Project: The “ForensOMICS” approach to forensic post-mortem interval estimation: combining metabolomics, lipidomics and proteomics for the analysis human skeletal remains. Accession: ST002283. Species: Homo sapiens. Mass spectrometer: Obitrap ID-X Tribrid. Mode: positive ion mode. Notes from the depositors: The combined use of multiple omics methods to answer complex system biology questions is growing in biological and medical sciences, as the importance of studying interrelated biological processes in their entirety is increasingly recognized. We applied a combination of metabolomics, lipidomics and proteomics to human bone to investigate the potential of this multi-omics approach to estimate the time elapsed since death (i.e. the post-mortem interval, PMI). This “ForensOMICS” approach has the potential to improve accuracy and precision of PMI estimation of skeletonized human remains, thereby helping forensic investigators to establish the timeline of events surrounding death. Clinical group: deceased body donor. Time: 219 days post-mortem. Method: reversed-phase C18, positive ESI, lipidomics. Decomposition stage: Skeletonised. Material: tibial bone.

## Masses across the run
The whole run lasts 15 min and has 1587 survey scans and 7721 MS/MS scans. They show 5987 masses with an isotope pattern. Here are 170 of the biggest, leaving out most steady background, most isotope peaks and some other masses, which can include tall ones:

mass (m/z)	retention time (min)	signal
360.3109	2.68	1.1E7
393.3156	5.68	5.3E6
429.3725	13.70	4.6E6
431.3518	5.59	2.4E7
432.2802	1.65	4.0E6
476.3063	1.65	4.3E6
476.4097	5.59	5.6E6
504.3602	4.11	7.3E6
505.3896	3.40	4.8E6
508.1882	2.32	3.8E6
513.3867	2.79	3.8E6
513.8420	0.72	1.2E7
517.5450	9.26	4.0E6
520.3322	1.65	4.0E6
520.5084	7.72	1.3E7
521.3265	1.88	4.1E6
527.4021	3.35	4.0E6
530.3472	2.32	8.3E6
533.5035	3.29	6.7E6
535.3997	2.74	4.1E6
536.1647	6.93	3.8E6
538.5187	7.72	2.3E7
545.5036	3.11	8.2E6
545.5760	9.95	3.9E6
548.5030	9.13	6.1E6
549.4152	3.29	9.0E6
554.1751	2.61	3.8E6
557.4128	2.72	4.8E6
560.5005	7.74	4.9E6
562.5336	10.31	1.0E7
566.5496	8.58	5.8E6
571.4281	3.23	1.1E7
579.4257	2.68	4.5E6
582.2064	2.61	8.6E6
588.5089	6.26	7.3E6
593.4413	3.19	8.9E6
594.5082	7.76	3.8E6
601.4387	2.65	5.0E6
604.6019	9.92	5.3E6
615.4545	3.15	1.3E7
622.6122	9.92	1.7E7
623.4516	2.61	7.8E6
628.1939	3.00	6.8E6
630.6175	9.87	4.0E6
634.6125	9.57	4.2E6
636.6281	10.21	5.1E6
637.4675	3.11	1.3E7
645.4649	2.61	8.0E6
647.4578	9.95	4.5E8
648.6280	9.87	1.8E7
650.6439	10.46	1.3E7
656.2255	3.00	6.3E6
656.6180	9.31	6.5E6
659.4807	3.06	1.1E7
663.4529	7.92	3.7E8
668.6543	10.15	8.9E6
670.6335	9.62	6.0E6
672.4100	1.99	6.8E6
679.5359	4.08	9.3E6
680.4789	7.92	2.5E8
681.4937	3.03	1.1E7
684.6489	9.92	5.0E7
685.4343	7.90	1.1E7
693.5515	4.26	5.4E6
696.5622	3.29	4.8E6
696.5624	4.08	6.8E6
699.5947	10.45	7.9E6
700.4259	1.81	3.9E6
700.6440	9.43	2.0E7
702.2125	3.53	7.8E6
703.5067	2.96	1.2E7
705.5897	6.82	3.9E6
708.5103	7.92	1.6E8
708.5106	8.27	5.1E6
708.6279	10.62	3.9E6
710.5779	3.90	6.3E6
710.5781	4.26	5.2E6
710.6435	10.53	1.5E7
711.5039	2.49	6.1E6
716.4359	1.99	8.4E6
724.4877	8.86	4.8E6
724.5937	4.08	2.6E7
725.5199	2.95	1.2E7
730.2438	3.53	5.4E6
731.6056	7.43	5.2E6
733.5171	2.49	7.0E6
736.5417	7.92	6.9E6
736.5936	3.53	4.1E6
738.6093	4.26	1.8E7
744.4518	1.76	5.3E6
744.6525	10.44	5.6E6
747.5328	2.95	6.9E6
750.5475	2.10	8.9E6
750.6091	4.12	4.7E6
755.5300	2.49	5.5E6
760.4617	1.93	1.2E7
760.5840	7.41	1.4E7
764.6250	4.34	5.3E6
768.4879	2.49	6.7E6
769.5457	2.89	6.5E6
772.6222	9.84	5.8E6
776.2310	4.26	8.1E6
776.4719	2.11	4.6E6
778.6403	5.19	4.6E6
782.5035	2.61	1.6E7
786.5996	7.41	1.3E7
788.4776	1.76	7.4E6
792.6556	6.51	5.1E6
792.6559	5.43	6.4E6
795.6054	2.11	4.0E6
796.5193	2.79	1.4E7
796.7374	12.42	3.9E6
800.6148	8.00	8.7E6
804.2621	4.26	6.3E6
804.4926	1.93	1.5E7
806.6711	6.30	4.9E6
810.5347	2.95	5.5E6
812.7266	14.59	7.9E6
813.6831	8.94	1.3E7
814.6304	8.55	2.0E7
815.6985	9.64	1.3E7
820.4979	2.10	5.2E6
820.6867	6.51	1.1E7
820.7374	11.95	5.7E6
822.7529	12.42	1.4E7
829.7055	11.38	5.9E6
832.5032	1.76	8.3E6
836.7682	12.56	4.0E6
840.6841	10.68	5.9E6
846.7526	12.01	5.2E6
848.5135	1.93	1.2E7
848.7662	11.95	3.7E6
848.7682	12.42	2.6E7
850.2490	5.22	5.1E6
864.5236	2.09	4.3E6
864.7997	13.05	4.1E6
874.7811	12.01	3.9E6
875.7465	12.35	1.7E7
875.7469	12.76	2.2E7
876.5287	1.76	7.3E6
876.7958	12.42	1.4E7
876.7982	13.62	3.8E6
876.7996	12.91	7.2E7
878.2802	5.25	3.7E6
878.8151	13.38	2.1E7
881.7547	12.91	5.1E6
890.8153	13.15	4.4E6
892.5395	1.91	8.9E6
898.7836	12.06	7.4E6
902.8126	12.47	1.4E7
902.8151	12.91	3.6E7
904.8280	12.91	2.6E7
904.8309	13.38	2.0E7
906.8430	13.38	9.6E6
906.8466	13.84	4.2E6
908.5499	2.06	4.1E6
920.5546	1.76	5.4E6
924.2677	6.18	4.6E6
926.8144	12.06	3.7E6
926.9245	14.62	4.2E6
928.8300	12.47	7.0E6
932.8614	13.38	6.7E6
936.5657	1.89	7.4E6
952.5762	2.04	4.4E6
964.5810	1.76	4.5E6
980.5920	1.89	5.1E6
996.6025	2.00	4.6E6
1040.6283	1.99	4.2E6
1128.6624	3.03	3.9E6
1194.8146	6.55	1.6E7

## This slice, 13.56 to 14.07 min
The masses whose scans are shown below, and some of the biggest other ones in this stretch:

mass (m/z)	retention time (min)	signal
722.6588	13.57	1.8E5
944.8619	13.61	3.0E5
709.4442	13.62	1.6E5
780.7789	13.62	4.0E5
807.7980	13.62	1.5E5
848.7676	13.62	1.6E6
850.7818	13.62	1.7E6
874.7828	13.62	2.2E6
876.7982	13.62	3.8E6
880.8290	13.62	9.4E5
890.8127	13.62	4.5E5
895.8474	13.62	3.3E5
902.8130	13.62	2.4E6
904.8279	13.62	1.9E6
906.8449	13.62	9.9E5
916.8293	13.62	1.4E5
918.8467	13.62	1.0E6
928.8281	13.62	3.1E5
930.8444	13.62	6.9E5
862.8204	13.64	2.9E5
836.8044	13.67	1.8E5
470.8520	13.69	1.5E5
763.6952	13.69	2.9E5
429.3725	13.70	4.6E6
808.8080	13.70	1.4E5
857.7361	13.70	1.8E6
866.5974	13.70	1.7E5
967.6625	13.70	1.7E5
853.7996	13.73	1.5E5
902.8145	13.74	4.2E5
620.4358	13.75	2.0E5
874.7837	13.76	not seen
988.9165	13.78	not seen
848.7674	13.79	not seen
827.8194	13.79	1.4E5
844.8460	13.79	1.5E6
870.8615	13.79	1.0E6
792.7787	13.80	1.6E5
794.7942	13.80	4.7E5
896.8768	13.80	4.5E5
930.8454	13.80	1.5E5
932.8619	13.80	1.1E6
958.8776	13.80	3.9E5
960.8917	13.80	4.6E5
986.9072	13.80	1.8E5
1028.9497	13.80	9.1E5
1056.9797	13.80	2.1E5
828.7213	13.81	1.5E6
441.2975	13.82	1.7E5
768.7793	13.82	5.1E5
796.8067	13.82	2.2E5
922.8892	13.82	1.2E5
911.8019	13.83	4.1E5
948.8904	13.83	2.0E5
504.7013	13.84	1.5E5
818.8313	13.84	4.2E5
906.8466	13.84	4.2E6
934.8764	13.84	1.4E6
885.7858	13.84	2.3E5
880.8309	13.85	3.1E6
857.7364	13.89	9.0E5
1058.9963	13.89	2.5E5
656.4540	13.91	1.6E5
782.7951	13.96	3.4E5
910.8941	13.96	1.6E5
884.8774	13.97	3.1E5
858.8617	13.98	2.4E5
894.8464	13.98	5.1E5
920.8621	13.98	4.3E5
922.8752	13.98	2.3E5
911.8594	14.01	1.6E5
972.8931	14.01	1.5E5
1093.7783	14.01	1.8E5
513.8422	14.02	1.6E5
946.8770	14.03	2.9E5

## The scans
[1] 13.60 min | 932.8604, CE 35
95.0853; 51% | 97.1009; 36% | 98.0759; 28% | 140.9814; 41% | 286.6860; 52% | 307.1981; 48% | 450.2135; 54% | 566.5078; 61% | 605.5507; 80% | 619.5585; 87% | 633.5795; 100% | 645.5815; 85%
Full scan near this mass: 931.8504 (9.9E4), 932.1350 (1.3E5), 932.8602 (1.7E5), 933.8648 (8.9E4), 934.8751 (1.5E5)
Composition C59H114NO6+; not identified further. Estimated probability 1.00. Class: Glycerolipids.
Annotated peaks:
  95.0853 C7H11+
  97.1009 C7H13+
  605.5507 C39H73O4+
  633.5795 C41H77O4+
  645.5815 C42H77O4+

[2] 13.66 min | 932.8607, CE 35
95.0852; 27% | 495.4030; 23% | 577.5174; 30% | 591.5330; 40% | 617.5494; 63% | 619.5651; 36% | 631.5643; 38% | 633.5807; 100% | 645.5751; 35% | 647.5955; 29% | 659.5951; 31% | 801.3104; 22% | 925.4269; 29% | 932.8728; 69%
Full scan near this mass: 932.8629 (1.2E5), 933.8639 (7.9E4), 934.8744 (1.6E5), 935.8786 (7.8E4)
Lipid: TG 56:2 (C59H110O6, [M+NH4]+).
Annotated peaks:
  95.0852 C7H11+
  495.4030 C30H55O5+
  577.5174 C37H69O4+
  591.5330 C38H71O4+
  617.5494 C40H73O4+
  619.5651 C40H75O4+
  631.5643 C41H75O4+
  633.5807 C41H77O4+
  647.5955 C42H79O4+
  659.5951 C43H79O4+

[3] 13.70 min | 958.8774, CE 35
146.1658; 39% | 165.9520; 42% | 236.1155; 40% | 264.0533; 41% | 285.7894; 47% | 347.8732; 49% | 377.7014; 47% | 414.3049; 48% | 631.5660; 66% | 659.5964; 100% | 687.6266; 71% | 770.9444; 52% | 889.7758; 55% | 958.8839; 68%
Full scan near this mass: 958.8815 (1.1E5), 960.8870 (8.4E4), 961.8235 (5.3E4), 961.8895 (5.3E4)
[M+NH4]+ of TG 58:3, C61H112O6 (rule-based lipid annotation). Sum composition; the individual chains are not resolved.
Annotated peaks:
  631.5660 C41H75O4+
  659.5964 C43H79O4+
  687.6266 C45H83O4+
  958.8839 C61H116NO6+ precursor

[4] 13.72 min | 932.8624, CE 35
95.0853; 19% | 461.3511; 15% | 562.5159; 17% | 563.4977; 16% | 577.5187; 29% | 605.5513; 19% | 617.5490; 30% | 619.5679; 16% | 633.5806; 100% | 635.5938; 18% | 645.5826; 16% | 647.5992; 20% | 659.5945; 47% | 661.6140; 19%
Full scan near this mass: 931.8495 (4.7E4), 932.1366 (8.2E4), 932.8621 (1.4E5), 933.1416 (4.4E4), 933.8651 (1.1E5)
Level 3: TG 56:2 | C59H110O6 | [M+NH4]+.
Annotated peaks:
  95.0853 C7H11+
  562.5159 C36H68NO3+
  577.5187 C37H69O4+
  617.5490 C40H73O4+
  633.5806 C41H77O4+
  635.5938 C41H79O4+
  659.5945 C43H79O4+

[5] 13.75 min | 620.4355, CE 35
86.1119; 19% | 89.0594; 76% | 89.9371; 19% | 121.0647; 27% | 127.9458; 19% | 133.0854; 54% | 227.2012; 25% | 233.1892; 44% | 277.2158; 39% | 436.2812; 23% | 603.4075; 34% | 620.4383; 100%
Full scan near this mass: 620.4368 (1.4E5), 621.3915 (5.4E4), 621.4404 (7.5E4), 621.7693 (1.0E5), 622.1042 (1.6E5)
Likely formula C32H58O10 ([M+NH4]+, ion C32H62NO10+). Estimated probability 0.94.
Structure candidates for C32H58O10 [M+NH4]+, most likely first:
  Igepal CA, CC(C)(C)CC(C)(C)c1ccc(OCCOCCOCCOCCOCCOCCOCCOCCOCCO)cc1 29%
  CCCCCCCCc1ccc(OCCOCCOCCOCCOCCOCCOCCOCCOCCO)cc1 17%
  CCCCCCCCc1ccccc1OCCOCCOCCOCCOCCOCCOCCOCCOCCO 3%
  something else 51%
Annotated peaks:
  89.0594 C4H9O2+
  121.0647 C8H9O+
  233.1892 C16H25O+
  277.2158 C18H29O2+
  603.4075 C32H59O10+ (loss of NH3)
  620.4383 C32H62NO10+ precursor

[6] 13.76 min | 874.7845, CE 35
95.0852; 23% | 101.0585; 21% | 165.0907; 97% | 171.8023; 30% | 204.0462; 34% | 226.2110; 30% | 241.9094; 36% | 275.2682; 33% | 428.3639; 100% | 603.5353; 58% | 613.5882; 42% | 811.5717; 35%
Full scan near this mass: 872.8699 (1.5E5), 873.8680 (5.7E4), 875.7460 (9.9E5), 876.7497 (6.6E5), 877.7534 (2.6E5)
Tentative composition C55H104NO6+.
Annotated peaks:
  95.0852 C7H11+
  101.0585 C5H9O2+
  165.0907 C10H13O2+
  428.3639 C29H48O2+•
  603.5353 C39H71O4+
  613.5882 C42H77O2+

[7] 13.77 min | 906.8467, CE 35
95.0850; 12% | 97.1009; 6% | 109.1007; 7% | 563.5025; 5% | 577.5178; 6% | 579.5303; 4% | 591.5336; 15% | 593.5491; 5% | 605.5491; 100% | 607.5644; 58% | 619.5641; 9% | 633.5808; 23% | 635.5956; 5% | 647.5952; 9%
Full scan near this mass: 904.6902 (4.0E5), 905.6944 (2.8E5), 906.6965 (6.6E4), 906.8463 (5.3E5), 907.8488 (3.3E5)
Level 3: TG 54:1 | C57H108O6 | [M+NH4]+.
Annotated peaks:
  95.0850 C7H11+
  97.1009 C7H13+
  109.1007 C8H13+
  563.5025 C36H67O4+
  577.5178 C37H69O4+
  591.5336 C38H71O4+
  593.5491 C38H73O4+
  605.5491 C39H73O4+
  607.5644 C39H75O4+
  619.5641 C40H75O4+
  633.5808 C41H77O4+
  635.5956 C41H79O4+
  647.5952 C42H79O4+

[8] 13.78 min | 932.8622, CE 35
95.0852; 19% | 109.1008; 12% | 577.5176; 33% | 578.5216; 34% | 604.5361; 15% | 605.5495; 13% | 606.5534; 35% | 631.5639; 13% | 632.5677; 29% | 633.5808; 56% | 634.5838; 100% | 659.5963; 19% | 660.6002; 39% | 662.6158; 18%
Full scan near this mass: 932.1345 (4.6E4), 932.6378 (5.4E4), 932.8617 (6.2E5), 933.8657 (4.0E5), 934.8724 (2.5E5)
triacylglycerol; TG 56:2; C59H110O6; [M+NH4]+. Sum composition; the individual chains are not resolved.
Annotated peaks:
  95.0852 C7H11+
  109.1008 C8H13+
  577.5176 C37H69O4+
  605.5495 C39H73O4+
  631.5639 C41H75O4+
  633.5808 C41H77O4+
  659.5963 C43H79O4+

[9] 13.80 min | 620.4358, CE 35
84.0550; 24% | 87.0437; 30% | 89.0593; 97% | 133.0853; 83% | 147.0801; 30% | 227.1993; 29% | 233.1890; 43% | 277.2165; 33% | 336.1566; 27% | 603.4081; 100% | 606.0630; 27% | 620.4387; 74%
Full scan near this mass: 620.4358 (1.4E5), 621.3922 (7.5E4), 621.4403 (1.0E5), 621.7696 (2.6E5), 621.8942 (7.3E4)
Likely formula C32H58O10 ([M+NH4]+, ion C32H62NO10+). Estimated probability 0.94.
Structure candidates for C32H58O10 [M+NH4]+, most likely first:
  Igepal CA, CC(C)(C)CC(C)(C)c1ccc(OCCOCCOCCOCCOCCOCCOCCOCCOCCO)cc1 29%
  CCCCCCCCc1ccc(OCCOCCOCCOCCOCCOCCOCCOCCOCCO)cc1 17%
  CCCCCCCCc1ccccc1OCCOCCOCCOCCOCCOCCOCCOCCOCCO 3%
  something else 51%
Annotated peaks:
  87.0437 C4H7O2+
  89.0593 C4H9O2+
  147.0801 C10H11O+
  227.1993 C14H27O2+
  233.1890 C16H25O+
  277.2165 C18H29O2+
  336.1566 C18H24O6+•
  603.4081 C32H59O10+ (loss of NH3)
  620.4387 C32H62NO10+ precursor

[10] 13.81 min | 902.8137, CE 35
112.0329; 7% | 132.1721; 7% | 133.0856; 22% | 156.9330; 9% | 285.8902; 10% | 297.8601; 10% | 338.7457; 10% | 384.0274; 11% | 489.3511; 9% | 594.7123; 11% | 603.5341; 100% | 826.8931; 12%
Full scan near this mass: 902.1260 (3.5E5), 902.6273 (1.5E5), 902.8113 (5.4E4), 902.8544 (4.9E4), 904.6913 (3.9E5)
Tentative composition C57H108NO6+.
Annotated peaks:
  603.5341 C39H71O4+

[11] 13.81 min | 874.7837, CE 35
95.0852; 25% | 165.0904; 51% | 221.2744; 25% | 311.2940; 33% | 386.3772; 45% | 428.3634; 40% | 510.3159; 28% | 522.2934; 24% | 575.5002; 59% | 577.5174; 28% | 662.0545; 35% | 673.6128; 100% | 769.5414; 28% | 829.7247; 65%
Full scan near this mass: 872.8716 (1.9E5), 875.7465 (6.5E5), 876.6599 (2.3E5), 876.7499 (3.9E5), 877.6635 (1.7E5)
Composition C55H104NO6+; not identified further. Estimated probability 1.00. Class: Glycerolipids.
Annotated peaks:
  95.0852 C7H11+
  165.0904 C10H13O2+
  311.2940 C20H39O2+
  386.3772 C27H48N+
  428.3634 C29H48O2+•
  575.5002 C37H67O4+
  577.5174 C37H69O4+
  673.6128 C44H81O4+
  829.7247 C53H97O6+ (loss of C2H7N)

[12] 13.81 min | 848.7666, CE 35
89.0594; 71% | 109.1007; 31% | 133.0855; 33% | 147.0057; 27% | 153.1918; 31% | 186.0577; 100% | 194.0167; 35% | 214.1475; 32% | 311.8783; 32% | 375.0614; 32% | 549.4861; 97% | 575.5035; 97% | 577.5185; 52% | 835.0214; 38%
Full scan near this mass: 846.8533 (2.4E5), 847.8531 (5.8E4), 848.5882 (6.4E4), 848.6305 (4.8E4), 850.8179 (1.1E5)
triacylglycerol; TG 50:2; C53H98O6; [M+NH4]+.
Annotated peaks:
  109.1007 C8H13+
  549.4861 C35H65O4+
  575.5035 C37H67O4+
  577.5185 C37H69O4+

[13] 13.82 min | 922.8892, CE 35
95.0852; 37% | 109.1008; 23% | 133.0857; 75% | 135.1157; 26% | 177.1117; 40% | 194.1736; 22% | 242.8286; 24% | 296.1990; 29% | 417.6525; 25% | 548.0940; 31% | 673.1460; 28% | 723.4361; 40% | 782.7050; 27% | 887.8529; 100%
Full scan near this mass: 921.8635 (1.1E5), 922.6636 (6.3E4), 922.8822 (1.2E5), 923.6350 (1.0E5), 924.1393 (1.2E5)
Precursor loses H2O + NH3 to 887.8529. Low-mass fragments fit 109.1008 C8H13+, 95.0852 C7H11+. No formula scored well. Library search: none.

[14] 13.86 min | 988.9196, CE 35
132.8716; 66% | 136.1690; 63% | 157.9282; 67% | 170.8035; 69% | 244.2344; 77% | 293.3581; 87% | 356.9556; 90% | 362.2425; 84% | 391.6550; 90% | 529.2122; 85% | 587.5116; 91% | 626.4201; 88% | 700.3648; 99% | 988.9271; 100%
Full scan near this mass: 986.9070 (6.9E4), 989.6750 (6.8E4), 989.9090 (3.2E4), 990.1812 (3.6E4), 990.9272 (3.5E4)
Tentative composition C63H120NO6+. What was isolated is the M+2 isotope of that ion.

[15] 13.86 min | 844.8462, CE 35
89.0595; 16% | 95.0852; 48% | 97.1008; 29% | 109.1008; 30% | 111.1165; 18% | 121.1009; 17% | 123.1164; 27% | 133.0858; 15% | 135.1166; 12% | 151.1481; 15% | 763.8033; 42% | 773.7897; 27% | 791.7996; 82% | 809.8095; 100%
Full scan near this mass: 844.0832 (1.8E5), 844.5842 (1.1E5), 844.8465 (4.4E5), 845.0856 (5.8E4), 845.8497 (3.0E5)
Likely formula C56H106O3 ([M+NH4]+, ion C56H110NO3+). Estimated probability 0.72.
Structure candidates for C56H106O3 [M+NH4]+, most likely first:
  C=C1C(=O)OC(C)(CCCCCCCCCCCCCCCCCCCCCCCCCCCCCCCCCCCCCCC=CCCCCCCCCCC)C1O (in silico) 15%
  something else 85%
Annotated peaks:
  95.0852 C7H11+
  97.1008 C7H13+
  109.1008 C8H13+
  111.1165 C8H15+
  121.1009 C9H13+
  123.1164 C9H15+
  135.1166 C10H15+
  151.1481 C11H19+
  763.8033 C55H103+
  773.7897 C56H101+
  791.7996 C56H103O+ (loss of 2 H2O + NH3)
  809.8095 C56H105O2+ (loss of H2O + NH3)

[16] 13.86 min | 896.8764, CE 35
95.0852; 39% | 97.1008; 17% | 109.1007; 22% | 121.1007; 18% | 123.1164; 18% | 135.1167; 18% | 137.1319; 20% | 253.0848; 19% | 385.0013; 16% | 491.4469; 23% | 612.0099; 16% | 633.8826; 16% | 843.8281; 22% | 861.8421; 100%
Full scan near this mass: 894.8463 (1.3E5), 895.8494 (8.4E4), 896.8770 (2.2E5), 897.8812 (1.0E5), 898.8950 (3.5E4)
Low-mass fragments fit 137.1319 C10H17+, 135.1167 C10H15+, 123.1164 C9H15+, 121.1007 C9H13+, 109.1007 C8H13+, 97.1008 C7H13+, 95.0852 C7H11+. No formula scored well. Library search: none.

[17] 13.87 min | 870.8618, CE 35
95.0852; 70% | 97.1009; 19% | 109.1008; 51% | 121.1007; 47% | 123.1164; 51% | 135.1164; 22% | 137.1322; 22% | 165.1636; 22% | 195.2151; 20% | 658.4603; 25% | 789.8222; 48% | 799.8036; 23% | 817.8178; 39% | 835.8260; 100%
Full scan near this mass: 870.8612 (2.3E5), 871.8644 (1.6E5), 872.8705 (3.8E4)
Likely formula C58H108O3 ([M+NH4]+, ion C58H112NO3+). Estimated probability 0.83.
Annotated peaks:
  95.0852 C7H11+
  97.1009 C7H13+
  109.1008 C8H13+
  121.1007 C9H13+
  123.1164 C9H15+
  135.1164 C10H15+
  137.1322 C10H17+
  165.1636 C12H21+
  799.8036 C58H103+
  835.8260 C58H107O2+ (loss of H2O + NH3)

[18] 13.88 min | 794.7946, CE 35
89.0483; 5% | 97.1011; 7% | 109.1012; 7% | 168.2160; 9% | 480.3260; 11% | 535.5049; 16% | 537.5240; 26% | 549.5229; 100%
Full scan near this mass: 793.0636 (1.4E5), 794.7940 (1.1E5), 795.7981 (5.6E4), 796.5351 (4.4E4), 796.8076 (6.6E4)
Low-mass fragments fit 109.1012 C8H13+, 97.1011 C7H13+. No formula scored well. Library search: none.

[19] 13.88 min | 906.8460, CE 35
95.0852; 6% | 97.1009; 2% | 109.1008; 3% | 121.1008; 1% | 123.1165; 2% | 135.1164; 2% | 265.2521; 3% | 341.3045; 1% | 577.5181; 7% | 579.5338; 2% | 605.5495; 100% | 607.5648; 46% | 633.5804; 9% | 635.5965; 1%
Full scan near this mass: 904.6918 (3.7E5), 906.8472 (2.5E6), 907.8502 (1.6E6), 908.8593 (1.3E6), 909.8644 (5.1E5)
[M+NH4]+ of TG 54:1, C57H108O6 (rule-based lipid annotation).
Annotated peaks:
  95.0852 C7H11+
  577.5181 C37H69O4+
  605.5495 C39H73O4+
  607.5648 C39H75O4+
  633.5804 C41H77O4+

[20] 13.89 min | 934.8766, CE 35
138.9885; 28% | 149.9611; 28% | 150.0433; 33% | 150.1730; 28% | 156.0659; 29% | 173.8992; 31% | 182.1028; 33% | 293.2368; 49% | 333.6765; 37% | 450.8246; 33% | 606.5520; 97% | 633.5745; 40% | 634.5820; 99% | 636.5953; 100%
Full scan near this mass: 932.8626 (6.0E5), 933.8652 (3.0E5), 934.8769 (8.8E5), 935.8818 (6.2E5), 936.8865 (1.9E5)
Tentative composition C59H116NO6+.

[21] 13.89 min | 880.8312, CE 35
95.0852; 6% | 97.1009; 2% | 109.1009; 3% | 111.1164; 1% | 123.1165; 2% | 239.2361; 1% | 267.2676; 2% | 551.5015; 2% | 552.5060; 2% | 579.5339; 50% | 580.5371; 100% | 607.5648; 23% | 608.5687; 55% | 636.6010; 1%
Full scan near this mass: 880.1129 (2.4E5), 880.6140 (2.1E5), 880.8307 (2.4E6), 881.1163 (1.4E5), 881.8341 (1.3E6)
triacylglycerol; TG 52:0; C55H106O6; [M+NH4]+.
Annotated peaks:
  95.0852 C7H11+
  579.5339 C37H71O4+
  607.5648 C39H75O4+

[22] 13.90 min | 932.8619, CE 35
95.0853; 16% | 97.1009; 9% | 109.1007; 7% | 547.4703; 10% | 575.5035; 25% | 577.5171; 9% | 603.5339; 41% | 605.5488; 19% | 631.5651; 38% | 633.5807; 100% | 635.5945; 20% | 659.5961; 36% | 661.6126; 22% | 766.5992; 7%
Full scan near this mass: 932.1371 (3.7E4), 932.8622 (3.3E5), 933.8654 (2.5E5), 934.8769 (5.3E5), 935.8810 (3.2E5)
Level 3: TG 56:2 | C59H110O6 | [M+NH4]+.
Annotated peaks:
  95.0853 C7H11+
  97.1009 C7H13+
  109.1007 C8H13+
  547.4703 C35H63O4+
  575.5035 C37H67O4+
  577.5171 C37H69O4+
  603.5339 C39H71O4+
  605.5488 C39H73O4+
  631.5651 C41H75O4+
  633.5807 C41H77O4+
  635.5945 C41H79O4+
  659.5961 C43H79O4+
  661.6126 C43H81O4+

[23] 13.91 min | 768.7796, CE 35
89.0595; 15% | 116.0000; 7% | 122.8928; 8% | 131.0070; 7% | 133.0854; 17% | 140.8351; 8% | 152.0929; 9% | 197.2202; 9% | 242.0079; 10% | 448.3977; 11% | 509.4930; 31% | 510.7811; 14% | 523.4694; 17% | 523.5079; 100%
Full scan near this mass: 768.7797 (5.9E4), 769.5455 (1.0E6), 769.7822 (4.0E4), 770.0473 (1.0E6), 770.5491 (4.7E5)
Tentative composition C49H102NO4+. Much of the strong signal is not assigned to this ion.

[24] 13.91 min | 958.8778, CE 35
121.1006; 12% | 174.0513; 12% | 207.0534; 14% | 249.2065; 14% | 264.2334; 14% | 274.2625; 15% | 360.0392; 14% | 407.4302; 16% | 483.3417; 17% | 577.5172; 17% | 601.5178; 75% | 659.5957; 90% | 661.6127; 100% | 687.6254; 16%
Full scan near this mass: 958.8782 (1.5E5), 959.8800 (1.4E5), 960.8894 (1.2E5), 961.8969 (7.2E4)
triacylglycerol; TG 58:3; C61H112O6; [M+NH4]+. Sum composition; the individual chains are not resolved.
Annotated peaks:
  121.1006 C9H13+
  577.5172 C37H69O4+
  601.5178 C39H69O4+
  659.5957 C43H79O4+
  661.6127 C43H81O4+
  687.6254 C45H83O4+

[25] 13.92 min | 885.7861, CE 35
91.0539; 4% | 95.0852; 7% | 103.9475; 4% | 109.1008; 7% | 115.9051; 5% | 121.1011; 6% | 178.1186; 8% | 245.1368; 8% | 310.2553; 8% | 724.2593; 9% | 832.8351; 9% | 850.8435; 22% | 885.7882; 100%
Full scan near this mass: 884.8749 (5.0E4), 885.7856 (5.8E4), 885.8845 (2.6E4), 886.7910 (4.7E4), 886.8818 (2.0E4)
Elutes with scan 21, and the two masses fit one molecule, C55H106O6, as [M+NH4]+ there and [M+Na]+ here. That would make the ion C55H106NaO6+.

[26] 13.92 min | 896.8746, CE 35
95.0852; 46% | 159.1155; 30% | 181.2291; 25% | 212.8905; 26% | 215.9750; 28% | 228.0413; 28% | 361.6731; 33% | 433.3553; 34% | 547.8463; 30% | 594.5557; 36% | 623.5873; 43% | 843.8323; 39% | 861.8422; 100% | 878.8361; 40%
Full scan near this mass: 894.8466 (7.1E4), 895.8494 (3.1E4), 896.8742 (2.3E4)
Low-mass fragments fit 95.0852 C7H11+. No formula scored well. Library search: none.

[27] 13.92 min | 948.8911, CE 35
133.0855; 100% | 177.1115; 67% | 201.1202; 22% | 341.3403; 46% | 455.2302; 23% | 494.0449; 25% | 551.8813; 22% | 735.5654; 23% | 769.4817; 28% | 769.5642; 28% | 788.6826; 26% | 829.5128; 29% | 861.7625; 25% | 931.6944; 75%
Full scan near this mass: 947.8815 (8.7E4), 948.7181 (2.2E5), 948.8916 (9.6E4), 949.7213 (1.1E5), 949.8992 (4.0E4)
Tentative composition C60H118NO6+. This scan alone may not settle the call. The spectrum may be mixed.

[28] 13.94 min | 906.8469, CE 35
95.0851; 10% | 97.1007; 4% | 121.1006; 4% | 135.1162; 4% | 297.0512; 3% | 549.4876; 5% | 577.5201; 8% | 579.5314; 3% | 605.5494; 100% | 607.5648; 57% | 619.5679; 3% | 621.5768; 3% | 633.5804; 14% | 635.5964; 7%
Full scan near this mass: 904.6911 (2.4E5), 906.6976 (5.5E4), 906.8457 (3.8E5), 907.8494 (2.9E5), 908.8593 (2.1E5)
Lipid: TG 54:1 (C57H108O6, [M+NH4]+).
Annotated peaks:
  95.0851 C7H11+
  97.1007 C7H13+
  549.4876 C35H65O4+
  605.5494 C39H73O4+
  607.5648 C39H75O4+
  633.5804 C41H77O4+
  635.5964 C41H79O4+

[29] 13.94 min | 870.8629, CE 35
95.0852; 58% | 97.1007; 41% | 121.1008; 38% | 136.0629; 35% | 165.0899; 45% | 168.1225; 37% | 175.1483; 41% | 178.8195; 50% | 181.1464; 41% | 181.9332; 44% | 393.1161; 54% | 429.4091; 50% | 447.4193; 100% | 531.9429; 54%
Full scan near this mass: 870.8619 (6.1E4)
Composition C58H112NO3+; not identified further. This scan alone may not settle the call. Estimated probability 0.94.
Annotated peaks:
  95.0852 C7H11+
  97.1007 C7H13+
  121.1008 C9H13+
  165.0899 C10H13O2+
  175.1483 C13H19+
  429.4091 C30H53O+
  447.4193 C30H55O2+

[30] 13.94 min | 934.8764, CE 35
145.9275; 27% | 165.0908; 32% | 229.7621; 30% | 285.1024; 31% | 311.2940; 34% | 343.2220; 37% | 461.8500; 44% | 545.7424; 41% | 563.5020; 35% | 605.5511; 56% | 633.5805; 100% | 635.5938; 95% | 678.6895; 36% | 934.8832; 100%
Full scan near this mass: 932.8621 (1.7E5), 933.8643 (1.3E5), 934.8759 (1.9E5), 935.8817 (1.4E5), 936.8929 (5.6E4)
[M+NH4]+ of TG 56:1, C59H112O6 (rule-based lipid annotation).
Annotated peaks:
  165.0908 C10H13O2+
  311.2940 C20H39O2+
  563.5020 C36H67O4+
  633.5805 C41H77O4+
  635.5938 C41H79O4+
  934.8832 C59H116NO6+ precursor

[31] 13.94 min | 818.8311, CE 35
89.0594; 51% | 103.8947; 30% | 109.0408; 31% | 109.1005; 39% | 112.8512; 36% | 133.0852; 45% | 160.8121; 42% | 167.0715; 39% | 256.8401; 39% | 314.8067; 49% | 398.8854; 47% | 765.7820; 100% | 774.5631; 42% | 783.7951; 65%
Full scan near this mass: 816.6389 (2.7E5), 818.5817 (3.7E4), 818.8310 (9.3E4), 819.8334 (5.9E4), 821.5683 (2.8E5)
A weak lead: Cer 54:0;O3, C54H109NO4, [M+H-H2O]+. Estimated probability 0.63.
Annotated peaks:
  109.1005 C8H13+
  765.7820 C54H101O+ (loss of 2 H2O + NH3)
  783.7951 C54H103O2+ (loss of H2O + NH3)

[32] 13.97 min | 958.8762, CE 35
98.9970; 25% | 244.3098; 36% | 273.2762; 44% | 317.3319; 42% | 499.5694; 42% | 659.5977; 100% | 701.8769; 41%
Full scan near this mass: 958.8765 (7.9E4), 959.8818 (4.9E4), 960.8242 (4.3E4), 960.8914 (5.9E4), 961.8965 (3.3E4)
Tentative composition C61H116NO6+.

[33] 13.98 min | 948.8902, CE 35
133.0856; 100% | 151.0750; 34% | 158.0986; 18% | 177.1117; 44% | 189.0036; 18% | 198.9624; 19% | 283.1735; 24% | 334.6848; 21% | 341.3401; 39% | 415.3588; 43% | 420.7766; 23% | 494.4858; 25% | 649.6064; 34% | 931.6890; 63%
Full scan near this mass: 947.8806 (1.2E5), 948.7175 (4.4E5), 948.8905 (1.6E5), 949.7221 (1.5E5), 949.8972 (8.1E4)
Tentative composition C60H118NO6+. This scan alone may not settle the call. The spectrum may be mixed.

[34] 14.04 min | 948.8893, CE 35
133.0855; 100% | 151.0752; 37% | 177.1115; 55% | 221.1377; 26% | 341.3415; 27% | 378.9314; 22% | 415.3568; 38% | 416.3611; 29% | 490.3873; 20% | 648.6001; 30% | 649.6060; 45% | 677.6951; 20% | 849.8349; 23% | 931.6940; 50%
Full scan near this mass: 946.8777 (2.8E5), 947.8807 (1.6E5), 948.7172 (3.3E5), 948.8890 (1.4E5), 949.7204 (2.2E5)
Tentative composition C60H118NO6+. This scan alone may not settle the call. The spectrum may be mixed.

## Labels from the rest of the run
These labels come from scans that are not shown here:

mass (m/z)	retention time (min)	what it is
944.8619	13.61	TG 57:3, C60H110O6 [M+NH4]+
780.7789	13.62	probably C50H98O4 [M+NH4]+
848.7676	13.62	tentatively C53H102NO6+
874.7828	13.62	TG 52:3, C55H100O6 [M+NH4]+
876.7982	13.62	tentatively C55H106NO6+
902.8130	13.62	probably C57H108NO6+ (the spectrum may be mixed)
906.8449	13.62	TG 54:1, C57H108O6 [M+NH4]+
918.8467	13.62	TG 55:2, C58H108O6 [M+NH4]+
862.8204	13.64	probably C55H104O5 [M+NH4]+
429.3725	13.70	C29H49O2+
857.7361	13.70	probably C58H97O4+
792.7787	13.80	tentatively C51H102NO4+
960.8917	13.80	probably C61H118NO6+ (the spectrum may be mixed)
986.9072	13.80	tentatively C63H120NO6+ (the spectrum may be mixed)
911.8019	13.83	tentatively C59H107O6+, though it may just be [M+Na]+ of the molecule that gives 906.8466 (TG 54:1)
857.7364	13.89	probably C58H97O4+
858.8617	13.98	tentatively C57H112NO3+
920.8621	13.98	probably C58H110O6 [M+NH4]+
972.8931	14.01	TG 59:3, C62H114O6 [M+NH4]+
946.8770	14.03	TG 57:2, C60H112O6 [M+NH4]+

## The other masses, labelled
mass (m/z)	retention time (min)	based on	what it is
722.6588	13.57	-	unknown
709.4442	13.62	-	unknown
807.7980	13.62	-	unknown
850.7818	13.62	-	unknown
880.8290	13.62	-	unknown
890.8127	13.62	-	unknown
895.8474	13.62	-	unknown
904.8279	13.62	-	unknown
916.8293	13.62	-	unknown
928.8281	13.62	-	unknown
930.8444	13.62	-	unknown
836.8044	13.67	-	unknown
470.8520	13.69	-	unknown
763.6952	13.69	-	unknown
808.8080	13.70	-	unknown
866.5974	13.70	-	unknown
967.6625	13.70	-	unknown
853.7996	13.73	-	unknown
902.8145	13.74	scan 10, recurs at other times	tentatively C57H108NO6+ (perhaps background, or a peak's tail)
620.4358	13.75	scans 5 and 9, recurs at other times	probably C32H58O10 [M+NH4]+ (perhaps background, or a peak's tail)
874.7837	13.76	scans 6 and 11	tentatively C55H104NO6+ (not in the survey scan, so doubtful)
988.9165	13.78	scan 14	perhaps an isotope peak of C63H120NO6+ (not in the survey scan, so doubtful)
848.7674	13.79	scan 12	TG 50:2, C53H98O6 [M+NH4]+ (not in the survey scan, so doubtful)
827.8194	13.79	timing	probably [M+H]+ of the molecule that gives 844.8460 (C56H106O3)
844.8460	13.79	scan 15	probably C56H106O3 [M+NH4]+
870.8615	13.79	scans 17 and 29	probably C58H108O3 [M+NH4]+
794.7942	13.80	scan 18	unknown
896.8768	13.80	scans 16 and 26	unknown
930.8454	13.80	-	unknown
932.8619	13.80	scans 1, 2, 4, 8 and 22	TG 56:2, C59H110O6 [M+NH4]+
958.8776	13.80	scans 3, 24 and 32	TG 58:3, C61H112O6 [M+NH4]+
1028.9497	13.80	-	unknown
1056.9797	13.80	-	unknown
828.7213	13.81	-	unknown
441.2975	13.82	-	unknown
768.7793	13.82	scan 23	tentatively C49H102NO4+ (the spectrum may be mixed)
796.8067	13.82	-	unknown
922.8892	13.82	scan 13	unknown
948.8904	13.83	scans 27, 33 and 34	tentatively C60H118NO6+ (the spectrum may be mixed)
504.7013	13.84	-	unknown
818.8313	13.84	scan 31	tentatively Cer 54:0;O3, C54H109NO4 [M+H-H2O]+
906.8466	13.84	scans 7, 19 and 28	TG 54:1, C57H108O6 [M+NH4]+
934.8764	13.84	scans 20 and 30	TG 56:1, C59H112O6 [M+NH4]+
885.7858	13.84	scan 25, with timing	probably [M+Na]+ of the molecule that gives 880.8309 (TG 52:0)
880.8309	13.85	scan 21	TG 52:0, C55H106O6 [M+NH4]+
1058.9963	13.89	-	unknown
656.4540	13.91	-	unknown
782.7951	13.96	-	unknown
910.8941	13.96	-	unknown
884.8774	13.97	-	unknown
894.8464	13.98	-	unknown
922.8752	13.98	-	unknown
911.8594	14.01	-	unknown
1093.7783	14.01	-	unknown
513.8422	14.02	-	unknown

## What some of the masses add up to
- At 13.79 min, 2 masses probably come from one molecule, C56H106O3: 844.8460 [M+NH4]+ and 827.8194 [M+H]+.
- At 13.85 min, 2 masses probably come from one molecule, TG 52:0 (C55H106O6): 880.8309 [M+NH4]+ and 885.7858 [M+Na]+.